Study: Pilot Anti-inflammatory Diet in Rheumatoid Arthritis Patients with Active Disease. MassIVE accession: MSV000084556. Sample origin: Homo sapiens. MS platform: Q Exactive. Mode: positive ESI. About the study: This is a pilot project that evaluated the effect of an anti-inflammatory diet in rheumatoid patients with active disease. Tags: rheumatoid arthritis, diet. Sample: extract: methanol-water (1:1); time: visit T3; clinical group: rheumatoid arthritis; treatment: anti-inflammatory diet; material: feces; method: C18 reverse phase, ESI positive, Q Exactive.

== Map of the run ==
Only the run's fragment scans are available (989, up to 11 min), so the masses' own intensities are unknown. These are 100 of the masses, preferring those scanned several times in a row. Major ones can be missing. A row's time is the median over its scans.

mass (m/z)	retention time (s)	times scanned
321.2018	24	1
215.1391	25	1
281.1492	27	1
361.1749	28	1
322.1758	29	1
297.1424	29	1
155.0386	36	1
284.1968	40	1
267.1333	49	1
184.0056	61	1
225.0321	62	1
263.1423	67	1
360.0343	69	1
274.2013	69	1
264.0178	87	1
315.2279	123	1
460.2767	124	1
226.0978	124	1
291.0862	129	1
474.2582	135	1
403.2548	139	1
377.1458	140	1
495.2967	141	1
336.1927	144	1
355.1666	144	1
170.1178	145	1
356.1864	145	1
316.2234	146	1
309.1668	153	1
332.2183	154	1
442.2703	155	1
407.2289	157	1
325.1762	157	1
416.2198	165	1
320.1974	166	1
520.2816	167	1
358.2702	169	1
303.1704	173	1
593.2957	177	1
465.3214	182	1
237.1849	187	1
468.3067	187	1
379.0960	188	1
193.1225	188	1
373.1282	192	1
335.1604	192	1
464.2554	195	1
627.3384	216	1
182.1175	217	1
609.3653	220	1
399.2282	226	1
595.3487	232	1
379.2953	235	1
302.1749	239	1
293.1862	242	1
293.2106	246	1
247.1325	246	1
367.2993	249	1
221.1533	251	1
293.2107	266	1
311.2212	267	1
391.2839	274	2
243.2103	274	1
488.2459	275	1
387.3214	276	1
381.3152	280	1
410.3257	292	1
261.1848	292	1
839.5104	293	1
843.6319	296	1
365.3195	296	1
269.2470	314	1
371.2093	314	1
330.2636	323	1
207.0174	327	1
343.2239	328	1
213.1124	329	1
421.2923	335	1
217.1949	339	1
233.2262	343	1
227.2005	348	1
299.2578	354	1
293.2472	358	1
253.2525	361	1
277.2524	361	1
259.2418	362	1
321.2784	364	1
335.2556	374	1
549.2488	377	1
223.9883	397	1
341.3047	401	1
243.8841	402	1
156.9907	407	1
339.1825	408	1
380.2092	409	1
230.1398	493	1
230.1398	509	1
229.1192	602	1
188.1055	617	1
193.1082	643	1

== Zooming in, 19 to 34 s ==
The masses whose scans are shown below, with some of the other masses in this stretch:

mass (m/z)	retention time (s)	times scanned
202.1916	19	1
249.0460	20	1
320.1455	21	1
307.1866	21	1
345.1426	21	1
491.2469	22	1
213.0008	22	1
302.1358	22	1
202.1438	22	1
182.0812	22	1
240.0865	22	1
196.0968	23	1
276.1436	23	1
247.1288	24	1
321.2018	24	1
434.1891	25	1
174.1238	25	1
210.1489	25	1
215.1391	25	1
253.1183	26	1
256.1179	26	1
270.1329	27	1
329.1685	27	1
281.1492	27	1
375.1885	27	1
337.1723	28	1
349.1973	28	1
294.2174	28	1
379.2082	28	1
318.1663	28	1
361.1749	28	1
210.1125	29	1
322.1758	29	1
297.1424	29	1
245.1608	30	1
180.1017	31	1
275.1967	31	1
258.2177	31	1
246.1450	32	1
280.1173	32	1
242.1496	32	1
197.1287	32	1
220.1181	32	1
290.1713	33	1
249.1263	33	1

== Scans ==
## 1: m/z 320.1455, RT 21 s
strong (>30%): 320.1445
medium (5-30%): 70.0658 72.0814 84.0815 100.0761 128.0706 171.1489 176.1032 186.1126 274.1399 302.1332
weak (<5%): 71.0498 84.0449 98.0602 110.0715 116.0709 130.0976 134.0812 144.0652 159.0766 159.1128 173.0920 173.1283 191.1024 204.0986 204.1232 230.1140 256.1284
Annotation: Ion formula probably C12H22N3O7+.
Peak assignments: 320.1445 C12H22N3O7+ precursor; 274.1399 C11H20N3O5+; 230.1140 C9H16N3O4+; 204.1232 C9H18NO4+; 204.0986 C7H14N3O4+; 191.1024 C7H15N2O4+; 186.1126 C9H16NO3+; 176.1032 C6H14N3O3+; 173.1283 C8H17N2O2+; 173.0920 C7H13N2O3+; 171.1489 C9H19N2O+; 159.1128 C7H15N2O2+; 159.0766 C6H11N2O3+; 144.0652 C6H10NO3+; 134.0812 C5H12NO3+; 130.0976 C5H12N3O+; 128.0706 C6H10NO2+; 116.0709 C5H10NO2+; 110.0715 C5H8N3+; 100.0761 C5H10NO+; 98.0602 C5H8NO+; 84.0815 C5H10N+; 84.0449 C4H6NO+; 72.0814 C4H10N+; 71.0498 C4H7O+; 70.0658 C4H8N+

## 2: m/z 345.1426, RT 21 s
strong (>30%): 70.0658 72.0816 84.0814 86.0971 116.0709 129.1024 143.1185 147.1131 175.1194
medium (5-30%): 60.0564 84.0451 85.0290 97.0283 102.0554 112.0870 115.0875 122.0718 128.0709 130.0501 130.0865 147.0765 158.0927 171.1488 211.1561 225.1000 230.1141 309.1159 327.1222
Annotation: Ion formula probably C13H26KN2O6+. This ion alone may not settle the call.
Peak assignments: 225.1000 C9H18KN2O2+; 171.1488 C9H19N2O+; 147.1131 C6H15N2O2+; 147.0765 C5H11N2O3+; 143.1185 C7H15N2O+; 130.0865 C6H12NO2+; 130.0501 C5H8NO3+; 129.1024 C6H13N2O+; 128.0709 C6H10NO2+; 116.0709 C5H10NO2+; 115.0875 C5H11N2O+; 102.0554 C4H8NO2+; 97.0283 C5H5O2+; 86.0971 C5H12N+; 85.0290 C4H5O2+; 84.0814 C5H10N+; 84.0451 C4H6NO+; 72.0816 C4H10N+; 70.0658 C4H8N+

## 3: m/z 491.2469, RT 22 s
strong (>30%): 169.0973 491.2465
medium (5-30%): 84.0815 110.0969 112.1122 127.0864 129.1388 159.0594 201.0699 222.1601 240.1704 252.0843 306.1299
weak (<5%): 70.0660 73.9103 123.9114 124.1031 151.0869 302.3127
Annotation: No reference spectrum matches. Ranked ion formulas (unconfirmed): C28H35N4O2S+ 0.08. Fragments with one fitting formula: 169.0973 C8H13N2O2+, 151.0869 C8H11N2O+, 129.1388 C7H17N2+, 112.1122 C7H14N+, 110.0969 C7H12N+, 84.0815 C5H10N+.

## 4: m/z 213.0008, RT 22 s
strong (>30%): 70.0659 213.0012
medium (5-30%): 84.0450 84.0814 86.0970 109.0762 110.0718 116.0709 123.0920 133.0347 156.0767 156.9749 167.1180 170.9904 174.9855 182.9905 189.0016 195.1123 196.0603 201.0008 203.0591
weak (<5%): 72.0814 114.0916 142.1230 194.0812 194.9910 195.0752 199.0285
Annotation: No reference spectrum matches. No formula scored well. Mass differences fit H2O to 194.9910, CH2O to 182.9905, C2H2O to 170.9904, HPO3 to 133.0347.

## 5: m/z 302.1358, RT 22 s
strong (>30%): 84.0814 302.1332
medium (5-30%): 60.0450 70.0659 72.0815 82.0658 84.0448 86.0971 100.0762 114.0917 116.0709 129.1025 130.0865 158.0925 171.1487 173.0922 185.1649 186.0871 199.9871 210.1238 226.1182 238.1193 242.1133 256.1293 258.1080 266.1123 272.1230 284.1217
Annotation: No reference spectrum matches. Ranked ion formulas (unconfirmed): C15H21NNaO4+ 0.08. Mass differences fit CH2O2 + H2O to 238.1193. Fragments with one fitting formula: 173.0922 C7H13N2O3+, 158.0925 C6H12N3O2+, 130.0865 C6H12NO2+, 129.1025 C6H13N2O+, 116.0709 C5H10NO2+, 114.0917 C6H12NO+, 100.0762 C5H10NO+, 86.0971 C5H12N+, 84.0814 C5H10N+, 84.0448 C4H6NO+, 82.0658 C5H8N+, 72.0815 C4H10N+, 70.0659 C4H8N+, 60.0450 C2H6NO+.

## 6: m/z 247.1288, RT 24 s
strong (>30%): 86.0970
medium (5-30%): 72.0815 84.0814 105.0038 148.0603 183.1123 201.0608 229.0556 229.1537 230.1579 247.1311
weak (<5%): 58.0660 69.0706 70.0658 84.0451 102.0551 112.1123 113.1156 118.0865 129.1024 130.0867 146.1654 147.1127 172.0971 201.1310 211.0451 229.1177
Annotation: C10H19N2O5+; most likely C10H18N2O5 as [M+H]+. No structure assigned. Class: Carboxylic acids and derivatives.
Chance of each structure for C10H18N2O5 [M+H]+: Ile-Asp, CCC(C)C(N)C(=O)NC(CC(=O)O)C(=O)O: 13%; Leu-Asp, CC(C)CC(N)C(=O)NC(CC(=O)O)C(=O)O: 11%; Asp-Ile, CCC(C)C(NC(=O)C(N)CC(=O)O)C(=O)O: 7%; none of these: 69%
Peak assignments: 247.1311 C10H19N2O5+ precursor; 183.1123 C9H15N2O2+; 148.0603 C5H10NO4+; 86.0970 C5H12N+; 84.0814 C5H10N+; 84.0451 C4H6NO+; 72.0815 C4H10N+

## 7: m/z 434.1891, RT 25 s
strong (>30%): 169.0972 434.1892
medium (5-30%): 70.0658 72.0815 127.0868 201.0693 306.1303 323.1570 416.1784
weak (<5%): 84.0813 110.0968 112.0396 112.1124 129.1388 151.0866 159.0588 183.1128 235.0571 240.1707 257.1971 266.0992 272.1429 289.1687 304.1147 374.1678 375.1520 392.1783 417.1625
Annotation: C17H32N5O4S2+; most likely C17H31N5O4S2 as [M+H]+. No structure assigned. Class: Carboxylic acids and derivatives.
Peak assignments: 434.1892 C17H32N5O4S2+ precursor; 417.1625 C17H29N4O4S2+; 416.1784 C17H30N5O3S2+; 392.1783 C15H30N5O3S2+; 375.1520 C15H27N4O3S2+; 374.1678 C15H28N5O2S2+; 323.1570 C12H27N4O2S2+; 306.1303 C12H24N3O2S2+; 304.1147 C12H22N3O2S2+; 289.1687 C12H25N4O2S+; 272.1429 C12H22N3O2S+; 266.0992 C9H20N3O2S2+; 257.1971 C12H25N4O2+; 240.1707 C12H22N3O2+; 235.0571 C8H15N2O2S2+; 183.1128 C9H15N2O2+; 169.0972 C8H13N2O2+; 159.0588 C6H11N2OS+; 151.0866 C8H11N2O+; 129.1388 C7H17N2+; 127.0868 C6H11N2O+; 112.1124 C7H14N+; 112.0396 C5H6NO2+; 110.0968 C7H12N+; 84.0813 C5H10N+; 72.0815 C4H10N+; 70.0658 C4H8N+

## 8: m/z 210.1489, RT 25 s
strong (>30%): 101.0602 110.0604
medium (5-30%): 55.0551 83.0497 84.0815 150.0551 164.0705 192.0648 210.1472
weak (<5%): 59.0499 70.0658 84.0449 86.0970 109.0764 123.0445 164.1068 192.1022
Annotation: Ion formula probably C12H20NO2+.
Peak assignments: 210.1472 C12H20NO2+ precursor; 110.0604 C6H8NO+; 101.0602 C5H9O2+; 84.0815 C5H10N+; 83.0497 C5H7O+; 55.0551 C4H7+

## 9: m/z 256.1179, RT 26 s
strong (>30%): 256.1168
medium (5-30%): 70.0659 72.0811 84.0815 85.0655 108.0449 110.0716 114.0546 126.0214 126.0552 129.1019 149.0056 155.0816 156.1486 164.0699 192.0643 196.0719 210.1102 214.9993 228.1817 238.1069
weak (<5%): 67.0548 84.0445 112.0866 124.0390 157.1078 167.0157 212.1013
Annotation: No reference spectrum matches. Ranked ion formulas (unconfirmed): C12H18NO5+ 0.92. The first would be C12H17NO5 as [M+H]+. Assuming C12H18NO5+: peaks explained: 238.1069 C12H16NO4+, 126.0552 C6H8NO2+, 124.0390 C6H6NO2+, 114.0546 C5H8NO2+, 108.0449 C6H6NO+, 85.0655 C5H9O+, 84.0815 C5H10N+, 84.0445 C4H6NO+, 72.0811 C4H10N+, 70.0659 C4H8N+, 67.0548 C5H7+. Mass differences fit H2O to 238.1069.

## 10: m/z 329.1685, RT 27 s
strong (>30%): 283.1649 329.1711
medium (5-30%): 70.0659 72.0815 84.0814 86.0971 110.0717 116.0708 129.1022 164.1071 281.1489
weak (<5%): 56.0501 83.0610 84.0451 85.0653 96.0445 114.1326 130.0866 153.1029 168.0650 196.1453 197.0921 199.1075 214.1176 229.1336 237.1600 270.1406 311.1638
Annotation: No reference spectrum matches. No formula scored well. Mass differences fit CH2O2 to 283.1649. Fragments with one fitting formula: 164.1071 C10H14NO+, 153.1029 C8H13N2O+, 130.0866 C6H12NO2+, 129.1022 C6H13N2O+, 116.0708 C5H10NO2+, 110.0717 C5H8N3+, 96.0445 C5H6NO+, 86.0971 C5H12N+, 85.0653 C5H9O+, 84.0814 C5H10N+, 84.0451 C4H6NO+, 83.0610 C4H7N2+, 72.0815 C4H10N+, 70.0659 C4H8N+, 56.0501 C3H6N+.

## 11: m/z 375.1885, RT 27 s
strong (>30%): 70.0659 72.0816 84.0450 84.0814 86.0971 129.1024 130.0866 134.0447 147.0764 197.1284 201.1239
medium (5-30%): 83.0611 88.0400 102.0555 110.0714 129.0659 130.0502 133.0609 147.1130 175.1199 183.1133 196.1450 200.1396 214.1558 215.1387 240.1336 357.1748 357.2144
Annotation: Tentatively Asp-Leu-Gln, CC(C)CC(NC(=O)C(N)CC(=O)O)C(=O)NC(CCC(N)=O)C(=O)O or a related isomer (C15H26N4O7, [M+H]+).
Peak assignments: 215.1387 C10H19N2O3+; 214.1558 C10H20N3O2+; 201.1239 C9H17N2O3+; 200.1396 C9H18N3O2+; 197.1284 C10H17N2O2+; 196.1450 C10H18N3O+; 183.1133 C9H15N2O2+; 175.1199 C6H15N4O2+; 147.1130 C6H15N2O2+; 147.0764 C5H11N2O3+; 134.0447 C4H8NO4+; 133.0609 C4H9N2O3+; 130.0866 C6H12NO2+; 130.0502 C5H8NO3+; 129.1024 C6H13N2O+; 129.0659 C5H9N2O2+; 110.0714 C5H8N3+; 102.0555 C4H8NO2+; 88.0400 C3H6NO2+; 86.0971 C5H12N+; 84.0814 C5H10N+; 84.0450 C4H6NO+; 83.0611 C4H7N2+; 72.0816 C4H10N+; 70.0659 C4H8N+

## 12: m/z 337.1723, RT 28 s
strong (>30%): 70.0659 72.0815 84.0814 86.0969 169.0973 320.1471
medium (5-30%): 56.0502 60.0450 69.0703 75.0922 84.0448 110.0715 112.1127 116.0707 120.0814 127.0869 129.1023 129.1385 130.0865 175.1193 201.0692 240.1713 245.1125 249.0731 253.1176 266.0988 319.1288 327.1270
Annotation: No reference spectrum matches. Ranked ion formulas (unconfirmed): C12H25N4O7+ 0.69; C15H26N2NaO5+ 0.14. The first would be C12H24N4O7 as [M+H]+. Assuming C12H25N4O7+: assigned product ions: 320.1471 C12H22N3O7+, 266.0988 C8H16N3O7+, 249.0731 C8H13N2O7+, 175.1193 C6H15N4O2+, 169.0973 C8H13N2O2+, 130.0865 C6H12NO2+, 129.1385 C7H17N2+, 129.1023 C6H13N2O+, 127.0869 C6H11N2O+, 120.0814 C8H10N+, 116.0707 C5H10NO2+, 112.1127 C7H14N+, 110.0715 C5H8N3+, 86.0969 C5H12N+, 84.0814 C5H10N+, 84.0448 C4H6NO+, 75.0922 C3H11N2+, 72.0815 C4H10N+, 70.0659 C4H8N+, 69.0703 C5H9+, 60.0450 C2H6NO+, 56.0502 C3H6N+. Mass differences fit NH3 to 320.1471.

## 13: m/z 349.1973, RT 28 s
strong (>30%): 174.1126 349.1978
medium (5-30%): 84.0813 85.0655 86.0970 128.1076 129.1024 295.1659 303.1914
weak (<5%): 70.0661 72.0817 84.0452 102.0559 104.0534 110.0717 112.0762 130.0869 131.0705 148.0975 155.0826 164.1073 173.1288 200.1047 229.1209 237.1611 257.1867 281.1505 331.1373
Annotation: C15H29N2O7+; most likely C15H28N2O7 as [M+H]+. No structure assigned. Class: Carboxylic acids and derivatives.
Peak assignments: 349.1978 C15H29N2O7+ precursor; 303.1914 C14H27N2O5+; 295.1659 C15H23N2O4+; 281.1505 C14H21N2O4+; 257.1867 C13H25N2O3+; 237.1611 C13H21N2O2+; 174.1126 C8H16NO3+; 173.1288 C8H17N2O2+; 164.1073 C10H14NO+; 155.0826 C7H11N2O2+; 148.0975 C6H14NO3+; 131.0705 C6H11O3+; 130.0869 C6H12NO2+; 129.1024 C6H13N2O+; 128.1076 C7H14NO+; 112.0762 C6H10NO+; 102.0559 C4H8NO2+; 86.0970 C5H12N+; 85.0655 C5H9O+; 84.0813 C5H10N+; 84.0452 C4H6NO+; 72.0817 C4H10N+; 70.0661 C4H8N+

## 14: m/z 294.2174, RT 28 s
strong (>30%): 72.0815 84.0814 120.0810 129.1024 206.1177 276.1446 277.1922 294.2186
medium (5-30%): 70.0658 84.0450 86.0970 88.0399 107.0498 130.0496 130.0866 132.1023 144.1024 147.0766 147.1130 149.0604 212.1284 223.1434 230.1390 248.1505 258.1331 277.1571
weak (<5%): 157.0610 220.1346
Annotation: C16H28N3O2+; most likely C16H27N3O2 as [M+H]+. No structure assigned. A better scan would help confirm this.
Chance of each structure for C16H27N3O2 [M+H]+: NCCCCNCCCNC(=O)CCc1ccc(O)cc1 (in silico): 15%; NCCCNCCCCNC(=O)CCc1ccc(O)cc1 (in silico): 4%; none of these: 81%
Peak assignments: 294.2186 C16H28N3O2+ precursor; 277.1922 C16H25N2O2+; 206.1177 C12H16NO2+; 149.0604 C9H9O2+; 147.1130 C6H15N2O2+; 144.1024 C7H14NO2+; 132.1023 C6H14NO2+; 130.0866 C6H12NO2+; 129.1024 C6H13N2O+; 120.0810 C8H10N+; 107.0498 C7H7O+; 88.0399 C3H6NO2+; 86.0970 C5H12N+; 84.0814 C5H10N+; 84.0450 C4H6NO+; 72.0815 C4H10N+; 70.0658 C4H8N+

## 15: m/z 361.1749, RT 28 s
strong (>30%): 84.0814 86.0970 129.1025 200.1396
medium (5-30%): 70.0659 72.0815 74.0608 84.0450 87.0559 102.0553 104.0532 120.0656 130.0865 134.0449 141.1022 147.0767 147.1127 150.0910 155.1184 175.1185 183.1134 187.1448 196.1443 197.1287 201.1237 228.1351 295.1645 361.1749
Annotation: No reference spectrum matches. No formula scored well. Fragments with one fitting formula: 155.1184 C8H15N2O+, 147.1127 C6H15N2O2+, 147.0767 C5H11N2O3+, 141.1022 C7H13N2O+, 130.0865 C6H12NO2+, 129.1025 C6H13N2O+, 120.0656 C4H10NO3+, 102.0553 C4H8NO2+, 87.0559 C3H7N2O+, 86.0970 C5H12N+, 84.0814 C5H10N+, 84.0450 C4H6NO+, 74.0608 C3H8NO+, 72.0815 C4H10N+, 70.0659 C4H8N+.

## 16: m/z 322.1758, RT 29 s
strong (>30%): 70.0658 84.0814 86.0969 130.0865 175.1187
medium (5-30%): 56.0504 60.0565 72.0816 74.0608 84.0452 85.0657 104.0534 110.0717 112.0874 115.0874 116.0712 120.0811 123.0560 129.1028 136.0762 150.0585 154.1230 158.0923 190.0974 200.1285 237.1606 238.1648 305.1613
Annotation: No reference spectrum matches. Ranked ion formulas (unconfirmed): C16H24N3O4+ 0.42. Fragments with one fitting formula: 158.0923 C6H12N3O2+, 154.1230 C9H16NO+, 136.0762 C8H10NO+, 130.0865 C6H12NO2+, 129.1028 C6H13N2O+, 123.0560 C6H7N2O+, 120.0811 C8H10N+, 116.0712 C5H10NO2+, 115.0874 C5H11N2O+, 112.0874 C5H10N3+, 110.0717 C5H8N3+, 86.0969 C5H12N+, 84.0814 C5H10N+, 84.0452 C4H6NO+, 74.0608 C3H8NO+, 70.0658 C4H8N+.

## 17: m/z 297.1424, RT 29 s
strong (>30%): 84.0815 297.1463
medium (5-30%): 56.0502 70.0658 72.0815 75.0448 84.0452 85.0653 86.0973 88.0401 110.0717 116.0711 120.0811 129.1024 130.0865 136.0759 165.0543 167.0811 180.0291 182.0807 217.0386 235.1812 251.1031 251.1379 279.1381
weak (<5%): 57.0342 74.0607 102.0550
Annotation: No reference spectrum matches. No formula scored well. Mass differences fit CH2O2 to 251.1379. Fragments with one fitting formula: 130.0865 C6H12NO2+, 129.1024 C6H13N2O+, 120.0811 C8H10N+, 116.0711 C5H10NO2+, 110.0717 C5H8N3+, 102.0550 C4H8NO2+, 88.0401 C3H6NO2+, 86.0973 C5H12N+, 85.0653 C5H9O+, 84.0815 C5H10N+, 84.0452 C4H6NO+, 75.0448 C3H7O2+, 74.0607 C3H8NO+, 72.0815 C4H10N+, 70.0658 C4H8N+, 57.0342 C3H5O+, 56.0502 C3H6N+.

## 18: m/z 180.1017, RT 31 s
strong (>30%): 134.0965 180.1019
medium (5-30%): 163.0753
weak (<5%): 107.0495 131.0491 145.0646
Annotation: Tentatively N-Methylphenylalanine, CNC(Cc1ccccc1)C(=O)O or a related isomer (C10H13NO2, [M+H]+). Class: Carboxylic acids and derivatives.
Chance of each structure for C10H13NO2 [M+H]+: N-Methylphenylalanine, CNC(Cc1ccccc1)C(=O)O: 31%; none of these: 69%
Peak assignments: 180.1019 C10H14NO2+ precursor; 163.0753 C10H11O2+; 145.0646 C10H9O+; 134.0965 C9H12N+

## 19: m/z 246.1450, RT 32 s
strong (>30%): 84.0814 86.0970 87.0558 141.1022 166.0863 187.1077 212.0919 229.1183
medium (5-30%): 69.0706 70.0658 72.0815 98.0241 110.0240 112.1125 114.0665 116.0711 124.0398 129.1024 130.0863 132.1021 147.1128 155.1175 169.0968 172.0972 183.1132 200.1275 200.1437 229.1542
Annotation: C10H20N3O4+; most likely C10H19N3O4 as [M+H]+. No structure assigned. Class: Carboxylic acids and derivatives.
Chance of each structure for C10H19N3O4 [M+H]+: Asparaginyl-Isoleucine, CCC(C)C(NC(=O)C(N)CC(N)=O)C(=O)O: 18%; Asn-Leu, CC(C)CC(NC(=O)C(N)CC(N)=O)C(=O)O: 4%; none of these: 78%
Peak assignments: 229.1183 C10H17N2O4+; 187.1077 C8H15N2O3+; 183.1132 C9H15N2O2+; 172.0972 C8H14NO3+; 169.0968 C8H13N2O2+; 166.0863 C9H12NO2+; 155.1175 C8H15N2O+; 147.1128 C6H15N2O2+; 141.1022 C7H13N2O+; 132.1021 C6H14NO2+; 130.0863 C6H12NO2+; 129.1024 C6H13N2O+; 124.0398 C6H6NO2+; 116.0711 C5H10NO2+; 114.0665 C4H8N3O+; 112.1125 C7H14N+; 110.0240 C5H4NO2+; 98.0241 C4H4NO2+; 87.0558 C3H7N2O+; 86.0970 C5H12N+; 84.0814 C5H10N+; 72.0815 C4H10N+; 70.0658 C4H8N+; 69.0706 C5H9+

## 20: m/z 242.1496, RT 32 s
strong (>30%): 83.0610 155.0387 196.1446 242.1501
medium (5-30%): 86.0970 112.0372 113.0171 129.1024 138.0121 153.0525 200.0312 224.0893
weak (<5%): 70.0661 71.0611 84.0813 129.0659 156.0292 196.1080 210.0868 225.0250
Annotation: Ion formula C11H20N3O3+; adduct and structure open. A better scan would help confirm this.

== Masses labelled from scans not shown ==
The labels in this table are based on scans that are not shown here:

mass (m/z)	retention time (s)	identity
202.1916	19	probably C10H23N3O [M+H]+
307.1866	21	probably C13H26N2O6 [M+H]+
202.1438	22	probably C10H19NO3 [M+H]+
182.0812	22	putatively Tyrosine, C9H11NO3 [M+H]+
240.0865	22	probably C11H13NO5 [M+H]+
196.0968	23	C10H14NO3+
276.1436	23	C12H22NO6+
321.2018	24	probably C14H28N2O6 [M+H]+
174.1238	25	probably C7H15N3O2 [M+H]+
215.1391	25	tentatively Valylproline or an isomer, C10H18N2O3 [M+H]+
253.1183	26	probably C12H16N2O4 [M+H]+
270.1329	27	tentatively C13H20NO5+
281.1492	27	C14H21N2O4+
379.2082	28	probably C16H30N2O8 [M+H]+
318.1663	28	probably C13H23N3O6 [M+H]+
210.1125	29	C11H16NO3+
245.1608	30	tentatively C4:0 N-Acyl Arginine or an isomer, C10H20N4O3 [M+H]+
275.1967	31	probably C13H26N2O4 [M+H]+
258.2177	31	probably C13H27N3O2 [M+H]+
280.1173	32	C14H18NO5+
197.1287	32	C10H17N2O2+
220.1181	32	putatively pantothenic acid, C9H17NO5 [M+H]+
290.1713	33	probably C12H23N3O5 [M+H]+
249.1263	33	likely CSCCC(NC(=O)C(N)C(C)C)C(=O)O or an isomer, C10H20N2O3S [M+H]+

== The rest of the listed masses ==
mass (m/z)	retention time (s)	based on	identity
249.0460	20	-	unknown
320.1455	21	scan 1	tentatively C12H22N3O7+
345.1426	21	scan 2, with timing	probably [M+K]+ of the molecule that gives 307.1866 (C13H26N2O6)
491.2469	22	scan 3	unknown
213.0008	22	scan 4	unknown
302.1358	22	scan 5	unknown
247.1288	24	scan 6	probably C10H18N2O5 [M+H]+
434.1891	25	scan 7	probably C17H31N5O4S2 [M+H]+
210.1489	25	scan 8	tentatively C12H20NO2+
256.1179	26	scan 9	unknown
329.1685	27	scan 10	unknown
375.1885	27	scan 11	tentatively Asp-Leu-Gln or an isomer, C15H26N4O7 [M+H]+
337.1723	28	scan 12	unknown
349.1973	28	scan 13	probably C15H28N2O7 [M+H]+
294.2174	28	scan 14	probably C16H27N3O2 [M+H]+
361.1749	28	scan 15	unknown
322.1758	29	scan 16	unknown
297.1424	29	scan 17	unknown
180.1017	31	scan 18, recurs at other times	tentatively N-Methylphenylalanine or an isomer, C10H13NO2 [M+H]+ (perhaps background, or a peak's tail)
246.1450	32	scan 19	probably C10H19N3O4 [M+H]+
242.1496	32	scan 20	probably C11H20N3O3+

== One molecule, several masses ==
- At 21 s, 2 masses probably come from one molecule, C13H26N2O6: 307.1866 [M+H]+ and 345.1426 [M+K]+.